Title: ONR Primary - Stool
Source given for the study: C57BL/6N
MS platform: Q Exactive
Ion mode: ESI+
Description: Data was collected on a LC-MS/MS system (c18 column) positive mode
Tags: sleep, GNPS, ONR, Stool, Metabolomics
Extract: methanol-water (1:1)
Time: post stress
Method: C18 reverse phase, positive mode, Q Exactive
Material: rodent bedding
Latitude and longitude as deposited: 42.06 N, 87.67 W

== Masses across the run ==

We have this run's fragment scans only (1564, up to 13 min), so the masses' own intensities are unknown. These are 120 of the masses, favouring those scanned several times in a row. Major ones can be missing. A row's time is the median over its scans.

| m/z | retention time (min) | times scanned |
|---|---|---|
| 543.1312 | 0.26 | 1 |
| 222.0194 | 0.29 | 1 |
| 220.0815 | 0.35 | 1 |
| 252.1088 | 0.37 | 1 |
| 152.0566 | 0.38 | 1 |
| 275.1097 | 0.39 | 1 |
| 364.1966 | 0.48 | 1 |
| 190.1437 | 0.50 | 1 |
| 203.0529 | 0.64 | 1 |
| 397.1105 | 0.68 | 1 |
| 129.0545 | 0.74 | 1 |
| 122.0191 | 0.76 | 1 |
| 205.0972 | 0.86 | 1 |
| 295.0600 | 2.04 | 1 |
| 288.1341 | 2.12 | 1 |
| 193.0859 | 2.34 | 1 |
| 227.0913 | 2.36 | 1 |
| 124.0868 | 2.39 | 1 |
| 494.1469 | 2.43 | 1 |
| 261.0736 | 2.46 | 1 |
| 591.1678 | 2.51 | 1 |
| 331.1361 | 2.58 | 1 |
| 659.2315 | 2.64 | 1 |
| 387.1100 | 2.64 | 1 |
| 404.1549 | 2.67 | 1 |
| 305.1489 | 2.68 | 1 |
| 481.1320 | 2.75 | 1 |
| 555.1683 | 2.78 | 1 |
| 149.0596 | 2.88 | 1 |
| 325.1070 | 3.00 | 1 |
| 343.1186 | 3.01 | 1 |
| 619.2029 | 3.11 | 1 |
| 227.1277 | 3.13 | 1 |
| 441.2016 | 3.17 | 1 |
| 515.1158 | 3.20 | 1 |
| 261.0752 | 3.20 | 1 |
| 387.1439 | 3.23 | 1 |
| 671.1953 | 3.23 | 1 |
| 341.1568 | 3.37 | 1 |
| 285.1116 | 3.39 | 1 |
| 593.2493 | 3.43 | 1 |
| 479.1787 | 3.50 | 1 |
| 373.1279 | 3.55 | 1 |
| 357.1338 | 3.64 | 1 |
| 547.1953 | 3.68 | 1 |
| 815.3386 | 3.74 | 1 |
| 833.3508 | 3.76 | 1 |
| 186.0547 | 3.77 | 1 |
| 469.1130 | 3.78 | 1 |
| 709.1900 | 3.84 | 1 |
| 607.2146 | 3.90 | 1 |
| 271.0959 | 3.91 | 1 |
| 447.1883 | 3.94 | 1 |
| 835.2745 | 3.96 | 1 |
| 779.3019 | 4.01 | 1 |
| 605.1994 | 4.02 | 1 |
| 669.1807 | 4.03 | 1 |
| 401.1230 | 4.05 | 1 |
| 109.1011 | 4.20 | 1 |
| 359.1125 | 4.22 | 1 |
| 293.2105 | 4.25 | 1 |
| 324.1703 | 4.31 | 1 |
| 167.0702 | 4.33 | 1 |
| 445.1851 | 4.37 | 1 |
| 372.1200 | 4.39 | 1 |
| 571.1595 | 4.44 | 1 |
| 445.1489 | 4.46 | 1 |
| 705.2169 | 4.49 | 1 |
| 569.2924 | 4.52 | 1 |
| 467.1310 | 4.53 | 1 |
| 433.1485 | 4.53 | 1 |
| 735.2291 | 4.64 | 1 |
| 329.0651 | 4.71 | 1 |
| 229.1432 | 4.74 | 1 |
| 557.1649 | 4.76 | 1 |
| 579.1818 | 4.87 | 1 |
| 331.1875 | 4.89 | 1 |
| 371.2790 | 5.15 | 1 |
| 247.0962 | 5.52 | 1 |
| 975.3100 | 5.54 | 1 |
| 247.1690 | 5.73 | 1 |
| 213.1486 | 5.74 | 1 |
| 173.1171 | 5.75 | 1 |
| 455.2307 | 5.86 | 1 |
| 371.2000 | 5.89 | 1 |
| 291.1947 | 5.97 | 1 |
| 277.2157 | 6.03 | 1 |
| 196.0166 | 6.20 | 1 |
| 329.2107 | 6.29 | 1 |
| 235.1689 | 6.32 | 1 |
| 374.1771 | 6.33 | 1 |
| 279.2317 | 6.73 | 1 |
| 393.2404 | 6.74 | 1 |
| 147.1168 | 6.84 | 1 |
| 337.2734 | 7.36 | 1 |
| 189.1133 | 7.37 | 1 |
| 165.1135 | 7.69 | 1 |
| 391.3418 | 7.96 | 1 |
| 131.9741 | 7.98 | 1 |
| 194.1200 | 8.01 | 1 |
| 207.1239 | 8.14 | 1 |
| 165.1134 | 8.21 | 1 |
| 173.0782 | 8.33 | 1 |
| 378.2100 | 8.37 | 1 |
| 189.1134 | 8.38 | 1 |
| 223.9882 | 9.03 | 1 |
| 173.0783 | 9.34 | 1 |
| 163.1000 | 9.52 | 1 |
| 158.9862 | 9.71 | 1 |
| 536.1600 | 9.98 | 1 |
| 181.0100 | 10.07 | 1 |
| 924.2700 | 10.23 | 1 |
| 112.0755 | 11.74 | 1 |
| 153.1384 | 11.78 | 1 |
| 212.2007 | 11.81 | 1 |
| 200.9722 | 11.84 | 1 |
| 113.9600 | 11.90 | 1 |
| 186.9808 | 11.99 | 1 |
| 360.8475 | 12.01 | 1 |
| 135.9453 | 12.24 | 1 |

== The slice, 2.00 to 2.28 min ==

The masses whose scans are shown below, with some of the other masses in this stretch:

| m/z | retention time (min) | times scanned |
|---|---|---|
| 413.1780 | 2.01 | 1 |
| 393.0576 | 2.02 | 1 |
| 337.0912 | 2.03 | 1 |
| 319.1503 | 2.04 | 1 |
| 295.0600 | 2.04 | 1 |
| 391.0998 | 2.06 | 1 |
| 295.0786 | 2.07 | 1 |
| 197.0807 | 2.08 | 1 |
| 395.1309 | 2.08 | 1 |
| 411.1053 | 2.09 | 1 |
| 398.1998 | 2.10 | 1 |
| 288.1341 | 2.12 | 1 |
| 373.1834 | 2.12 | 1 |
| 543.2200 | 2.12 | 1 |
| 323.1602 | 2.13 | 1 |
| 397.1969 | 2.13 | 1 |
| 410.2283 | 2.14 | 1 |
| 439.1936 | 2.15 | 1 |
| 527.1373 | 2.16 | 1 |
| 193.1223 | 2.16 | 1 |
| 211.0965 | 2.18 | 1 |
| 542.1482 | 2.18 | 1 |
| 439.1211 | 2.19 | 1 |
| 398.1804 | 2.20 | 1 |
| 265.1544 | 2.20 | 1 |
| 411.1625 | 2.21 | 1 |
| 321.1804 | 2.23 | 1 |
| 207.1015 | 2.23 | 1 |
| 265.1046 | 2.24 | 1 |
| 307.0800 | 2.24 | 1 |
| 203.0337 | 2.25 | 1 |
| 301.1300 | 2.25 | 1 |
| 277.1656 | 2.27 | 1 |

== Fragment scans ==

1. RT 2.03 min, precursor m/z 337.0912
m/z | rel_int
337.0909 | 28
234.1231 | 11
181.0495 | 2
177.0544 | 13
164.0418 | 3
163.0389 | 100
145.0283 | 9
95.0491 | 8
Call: Composition C16H17O8+; not identified further. Confidence 1.00.
Assigned peaks:
  m/z 337.0909 C16H17O8+ (precursor)
  m/z 177.0544 C10H9O3+
  m/z 163.0389 C9H7O3+
  m/z 145.0283 C9H5O2+
  m/z 95.0491 C6H7O+

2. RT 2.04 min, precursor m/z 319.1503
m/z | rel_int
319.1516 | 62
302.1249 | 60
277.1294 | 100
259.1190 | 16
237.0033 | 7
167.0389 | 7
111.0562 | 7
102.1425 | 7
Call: Best ion formula, uncertain: C14H19N6O3+. Confidence 0.77.
Assigned peaks:
  m/z 319.1516 C14H19N6O3+ (precursor)
  m/z 302.1249 C14H16N5O3+
  m/z 277.1294 C13H17N4O3+
  m/z 259.1190 C13H15N4O2+
  m/z 111.0562 C5H7N2O+

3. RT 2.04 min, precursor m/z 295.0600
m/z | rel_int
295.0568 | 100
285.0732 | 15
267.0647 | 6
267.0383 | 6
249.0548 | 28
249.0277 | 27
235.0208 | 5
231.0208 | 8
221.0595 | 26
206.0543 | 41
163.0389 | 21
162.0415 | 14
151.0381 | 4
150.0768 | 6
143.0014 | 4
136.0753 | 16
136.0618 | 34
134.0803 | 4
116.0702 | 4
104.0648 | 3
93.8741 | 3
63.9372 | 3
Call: Precursor loses CO to 267.0647, CH2O2 to 249.0548, C2H2O3 to 221.0595. Fragments with one fitting formula: 136.0753 C8H10NO+, 136.0618 C5H6N5+, 116.0702 C5H10NO2+. No confident formula. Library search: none.

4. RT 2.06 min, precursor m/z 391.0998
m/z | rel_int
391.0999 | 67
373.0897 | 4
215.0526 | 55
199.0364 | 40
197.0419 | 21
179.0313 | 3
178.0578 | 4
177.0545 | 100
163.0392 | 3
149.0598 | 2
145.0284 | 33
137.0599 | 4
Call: [M+Na]+ of C17H20O9, probably 3-O-Feruloylquinic acid, COc1cc(C=CC(=O)OC2CC(O)(C(=O)O)CC(O)C2O)ccc1O. Confidence 0.71. Class: Organooxygen compounds.
Assigned peaks:
  m/z 391.0999 C17H20NaO9+ (precursor)
  m/z 373.0897 C17H18NaO8+
  m/z 215.0526 C7H12NaO6+
  m/z 199.0364 C10H8NaO3+
  m/z 197.0419 C7H10NaO5+
  m/z 177.0545 C10H9O3+ feruloyl acylium
  m/z 145.0284 C9H5O2+
  m/z 137.0599 C8H9O2+
Structure candidates for C17H20O9 [M+Na]+, most likely first:
  3-O-Feruloylquinic acid, COc1cc(C=CC(=O)OC2CC(O)(C(=O)O)CC(O)C2O)ccc1O, p=71%
  4-Feruloylquinic acid, COc1cc(C=CC(=O)OC2C(O)CC(O)(C(=O)O)CC2O)ccc1O, p=9%
  other, p=20%

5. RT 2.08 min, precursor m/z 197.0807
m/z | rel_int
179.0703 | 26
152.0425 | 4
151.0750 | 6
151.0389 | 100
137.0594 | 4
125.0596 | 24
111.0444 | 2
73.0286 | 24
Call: Composition C10H13O4+; not identified further. Confidence 1.00. Class: Organooxygen compounds.
Assigned peaks:
  m/z 179.0703 C10H11O3+
  m/z 151.0750 C9H11O2+
  m/z 151.0389 C8H7O3+
  m/z 125.0596 C7H9O2+
  m/z 73.0286 C3H5O2+

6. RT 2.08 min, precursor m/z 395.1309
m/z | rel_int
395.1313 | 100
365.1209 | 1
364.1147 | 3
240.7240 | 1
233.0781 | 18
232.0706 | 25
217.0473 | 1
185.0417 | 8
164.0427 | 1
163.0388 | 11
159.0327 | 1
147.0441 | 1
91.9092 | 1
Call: C17H24O9, seen as [M+Na]+. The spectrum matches Syringin, COc1cc(C=CCO)cc(OC)c1OC1OC(CO)C(O)C(O)C1O (MSI level 2). Stereochemistry is not determined.
Assigned peaks:
  m/z 395.1313 C17H24NaO9+ (precursor)
  m/z 233.0781 C11H14NaO4+
  m/z 232.0706 C11H13NaO4+•
  m/z 217.0473 C10H10NaO4+
  m/z 185.0417 C6H10NaO5+

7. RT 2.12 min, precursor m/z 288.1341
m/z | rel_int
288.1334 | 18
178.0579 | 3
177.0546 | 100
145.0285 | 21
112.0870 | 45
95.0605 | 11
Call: Composition C15H18N3O3+; not identified further. Confidence 0.99.
Assigned peaks:
  m/z 288.1334 C15H18N3O3+ (precursor)
  m/z 177.0546 C10H9O3+
  m/z 145.0285 C9H5O2+
  m/z 112.0870 C5H10N3+
  m/z 95.0605 C5H7N2+

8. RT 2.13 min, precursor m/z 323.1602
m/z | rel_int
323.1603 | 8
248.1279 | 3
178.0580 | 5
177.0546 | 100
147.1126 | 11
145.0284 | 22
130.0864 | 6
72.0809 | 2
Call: Ion C16H23N2O5+, likely [M+H]+ of C16H22N2O5; structure open. Confidence 0.99. Class: Cinnamic acids and derivatives.
Assigned peaks:
  m/z 323.1603 C16H23N2O5+ (precursor)
  m/z 177.0546 C10H9O3+
  m/z 147.1126 C6H15N2O2+
  m/z 145.0284 C9H5O2+
  m/z 130.0864 C6H12NO2+
Structure candidates for C16H22N2O5 [M+H]+, most likely first:
  Feruloyl lysine, COc1cc(C=CC(=O)NCCCCC(N)C(=O)O)ccc1O (in silico), p=12%
  COc1cc(C=CC(=O)NC(CCCCN)C(=O)O)ccc1O (in silico), p=3%
  other, p=85%

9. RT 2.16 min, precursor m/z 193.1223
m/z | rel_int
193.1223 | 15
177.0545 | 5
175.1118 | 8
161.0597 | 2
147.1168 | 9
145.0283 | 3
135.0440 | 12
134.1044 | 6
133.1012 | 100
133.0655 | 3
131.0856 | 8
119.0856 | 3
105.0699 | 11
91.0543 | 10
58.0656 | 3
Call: Composition C12H17O2+; not identified further. Confidence 1.00.
Assigned peaks:
  m/z 193.1223 C12H17O2+ (precursor)
  m/z 175.1118 C12H15O+
  m/z 147.1168 C11H15+
  m/z 135.0440 C8H7O2+
  m/z 133.1012 C10H13+
  m/z 131.0856 C10H11+
  m/z 105.0699 C8H9+
  m/z 91.0543 C7H7+

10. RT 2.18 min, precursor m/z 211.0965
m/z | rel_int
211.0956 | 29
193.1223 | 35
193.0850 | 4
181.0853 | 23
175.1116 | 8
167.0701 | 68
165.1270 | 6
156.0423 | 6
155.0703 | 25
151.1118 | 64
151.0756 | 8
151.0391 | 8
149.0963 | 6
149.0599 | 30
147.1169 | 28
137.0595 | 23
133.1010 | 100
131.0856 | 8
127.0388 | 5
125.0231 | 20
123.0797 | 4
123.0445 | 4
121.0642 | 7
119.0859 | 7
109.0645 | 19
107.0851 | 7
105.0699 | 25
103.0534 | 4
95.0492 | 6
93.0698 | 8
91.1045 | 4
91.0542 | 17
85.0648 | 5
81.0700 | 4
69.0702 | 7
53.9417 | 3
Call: Composition C11H15O4+; not identified further. Confidence 0.99.
Assigned peaks:
  m/z 211.0956 C11H15O4+ (precursor)
  m/z 193.0850 C11H13O3+
  m/z 181.0853 C10H13O3+
  m/z 167.0701 C9H11O3+
  m/z 155.0703 C8H11O3+
  m/z 151.0756 C9H11O2+
  m/z 151.0391 C8H7O3+
  m/z 149.0963 C10H13O+
  m/z 149.0599 C9H9O2+
  m/z 137.0595 C8H9O2+
  m/z 133.1010 C10H13+
  m/z 131.0856 C10H11+
  m/z 127.0388 C6H7O3+
  m/z 125.0231 C6H5O3+
  m/z 123.0797 C8H11O+
  m/z 123.0445 C7H7O2+
  m/z 121.0642 C8H9O+
  m/z 119.0859 C9H11+
  m/z 109.0645 C7H9O+
  m/z 107.0851 C8H11+
  m/z 105.0699 C8H9+
  m/z 95.0492 C6H7O+
  m/z 93.0698 C7H9+
  m/z 91.0542 C7H7+
  m/z 85.0648 C5H9O+
  m/z 81.0700 C6H9+
  m/z 69.0702 C5H9+

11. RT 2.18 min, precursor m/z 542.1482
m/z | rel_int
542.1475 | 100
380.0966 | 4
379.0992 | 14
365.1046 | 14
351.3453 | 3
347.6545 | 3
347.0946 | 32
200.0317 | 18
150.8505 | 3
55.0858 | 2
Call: Ion C21H29NNaO14+, likely [M+Na]+ of C21H29NO14; structure open. Confidence 0.92.
Assigned peaks:
  m/z 542.1475 C21H29NNaO14+ (precursor)
  m/z 380.0966 C17H18NO9+
  m/z 379.0992 C16H20NaO9+
  m/z 365.1046 C12H22NaO11+
  m/z 347.0946 C12H20NaO10+
  m/z 200.0317 C9H7NNaO3+
Structure candidates for C21H29NO14 [M+Na]+, most likely first:
  COc1ccc2c(c1)OC(OC1OC(COC3OC(CO)C(O)C(O)C3O)C(O)C(O)C1O)C(=O)N2 (in silico), p=15%
  O=C1C(COC2OC(COC3OC(CO)C(O)C(O)C3O)C(O)C(O)C2O)Oc2ccccc2N1O (in silico), p=3%
  other, p=82%

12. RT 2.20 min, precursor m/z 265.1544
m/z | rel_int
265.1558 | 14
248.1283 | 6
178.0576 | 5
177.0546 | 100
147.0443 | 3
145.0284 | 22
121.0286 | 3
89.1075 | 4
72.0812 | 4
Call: C14H20N2O3, seen as [M+H]+. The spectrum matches Feruloylputrescine, COc1cc(C=CC(=O)NCCCCN)ccc1O (MSI level 2).
Assigned peaks:
  m/z 265.1558 C14H21N2O3+ (precursor)
  m/z 248.1283 C14H18NO3+
  m/z 177.0546 C10H9O3+ feruloyl acylium
  m/z 145.0284 C9H5O2+
  m/z 89.1075 C4H13N2+
  m/z 72.0812 C4H10N+

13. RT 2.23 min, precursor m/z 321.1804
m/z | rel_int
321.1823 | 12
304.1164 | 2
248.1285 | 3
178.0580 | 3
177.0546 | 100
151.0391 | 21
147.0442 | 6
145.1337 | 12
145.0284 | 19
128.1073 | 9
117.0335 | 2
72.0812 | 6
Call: Level 3: related to the [M+H]+ ion of Feruloylputrescine, COc1cc(C=CC(=O)NCCCCN)ccc1O, with +C3H4O (+56.0262 Da). Formula C17H24N2O4, [M+H]+. Treat the relationship as a lead only.
Assigned peaks:
  m/z 321.1823 C17H25N2O4+ (precursor)
  m/z 248.1285 C14H18NO3+
  m/z 177.0546 C10H9O3+
  m/z 147.0442 C9H7O2+
  m/z 145.1337 C7H17N2O+
  m/z 145.0284 C9H5O2+
  m/z 128.1073 C7H14NO+
  m/z 117.0335 C8H5O+
  m/z 72.0812 C4H10N+

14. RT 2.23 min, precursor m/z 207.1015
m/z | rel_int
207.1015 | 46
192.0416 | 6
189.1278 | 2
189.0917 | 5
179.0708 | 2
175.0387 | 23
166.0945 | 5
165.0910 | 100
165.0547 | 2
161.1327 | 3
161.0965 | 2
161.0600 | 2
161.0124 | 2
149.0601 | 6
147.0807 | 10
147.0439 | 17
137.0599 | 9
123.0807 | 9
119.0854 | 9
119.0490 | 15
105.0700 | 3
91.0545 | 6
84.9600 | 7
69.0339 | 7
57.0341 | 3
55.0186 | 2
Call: Composition C12H15O3+; not identified further. Confidence 1.00.
Assigned peaks:
  m/z 207.1015 C12H15O3+ (precursor)
  m/z 189.0917 C12H13O2+
  m/z 165.0910 C10H13O2+
  m/z 149.0601 C9H9O2+
  m/z 147.0807 C10H11O+
  m/z 147.0439 C9H7O2+
  m/z 137.0599 C8H9O2+
  m/z 123.0807 C8H11O+
  m/z 119.0854 C9H11+
  m/z 119.0490 C8H7O+
  m/z 91.0545 C7H7+
  m/z 69.0339 C4H5O+

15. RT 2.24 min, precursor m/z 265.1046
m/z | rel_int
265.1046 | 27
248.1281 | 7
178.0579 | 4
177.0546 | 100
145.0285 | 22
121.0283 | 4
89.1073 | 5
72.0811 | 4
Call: Best ion formula, uncertain: C12H18NaO5+. Another ion of the same compound would help confirm this. Confidence 0.75.
Assigned peaks:
  m/z 265.1046 C12H18NaO5+ (precursor)
  m/z 177.0546 C10H9O3+
  m/z 145.0285 C9H5O2+

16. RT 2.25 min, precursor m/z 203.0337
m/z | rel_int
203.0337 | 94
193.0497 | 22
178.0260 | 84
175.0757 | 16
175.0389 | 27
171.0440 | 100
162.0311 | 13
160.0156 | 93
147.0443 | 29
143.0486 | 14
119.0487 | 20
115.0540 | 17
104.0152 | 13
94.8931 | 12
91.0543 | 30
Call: Composition C11H7O4+; not identified further. Confidence 1.00.
Assigned peaks:
  m/z 203.0337 C11H7O4+ (precursor)
  m/z 178.0260 C9H6O4+•
  m/z 175.0389 C10H7O3+
  m/z 162.0311 C9H6O3+•
  m/z 147.0443 C9H7O2+
  m/z 119.0487 C8H7O+
  m/z 115.0540 C9H7+

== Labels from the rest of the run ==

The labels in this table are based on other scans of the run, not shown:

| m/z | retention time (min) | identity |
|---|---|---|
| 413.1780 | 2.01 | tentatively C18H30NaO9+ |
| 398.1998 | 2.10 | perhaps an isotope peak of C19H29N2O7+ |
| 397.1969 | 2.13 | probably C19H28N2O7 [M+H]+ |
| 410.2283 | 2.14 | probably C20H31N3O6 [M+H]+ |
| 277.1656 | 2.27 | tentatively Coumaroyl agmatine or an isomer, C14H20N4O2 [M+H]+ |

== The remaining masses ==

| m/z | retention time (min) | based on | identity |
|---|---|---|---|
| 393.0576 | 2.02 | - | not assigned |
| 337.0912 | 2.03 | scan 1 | C16H17O8+ |
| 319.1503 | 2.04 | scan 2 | tentatively C14H19N6O3+ |
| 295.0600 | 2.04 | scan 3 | not assigned |
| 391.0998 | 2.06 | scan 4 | likely 3-O-Feruloylquinic acid, C17H20O9 [M+Na]+ |
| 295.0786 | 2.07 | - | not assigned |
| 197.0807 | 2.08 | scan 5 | C10H13O4+ |
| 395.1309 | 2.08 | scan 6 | putatively Syringin or an isomer, C17H24O9 [M+Na]+ |
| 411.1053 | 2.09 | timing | probably [M+K]+ of the molecule that gives 395.1309 (putatively Syringin or an isomer) |
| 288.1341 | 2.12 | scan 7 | C15H18N3O3+ |
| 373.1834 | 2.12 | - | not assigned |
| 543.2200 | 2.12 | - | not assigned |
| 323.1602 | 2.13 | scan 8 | probably C16H22N2O5 [M+H]+ |
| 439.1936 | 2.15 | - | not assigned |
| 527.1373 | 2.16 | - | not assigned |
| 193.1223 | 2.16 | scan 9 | C12H17O2+ |
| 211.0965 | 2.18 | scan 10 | C11H15O4+ |
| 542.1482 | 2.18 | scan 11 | probably C21H29NO14 [M+Na]+ |
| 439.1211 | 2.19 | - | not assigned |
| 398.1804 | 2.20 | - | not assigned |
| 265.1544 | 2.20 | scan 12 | putatively Feruloylputrescine, C14H20N2O3 [M+H]+ |
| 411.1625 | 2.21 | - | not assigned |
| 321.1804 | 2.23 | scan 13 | probably C17H24N2O4 [M+H]+ |
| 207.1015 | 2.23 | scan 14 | C12H15O3+ |
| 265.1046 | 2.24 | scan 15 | tentatively C12H18NaO5+ |
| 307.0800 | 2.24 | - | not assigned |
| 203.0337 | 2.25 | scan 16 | C11H7O4+ |
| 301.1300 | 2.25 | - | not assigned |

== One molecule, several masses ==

- At 2.08 min, 2 masses probably come from one molecule, putatively Syringin or an isomer (C17H24O9): 395.1309 [M+Na]+ and 411.1053 [M+K]+.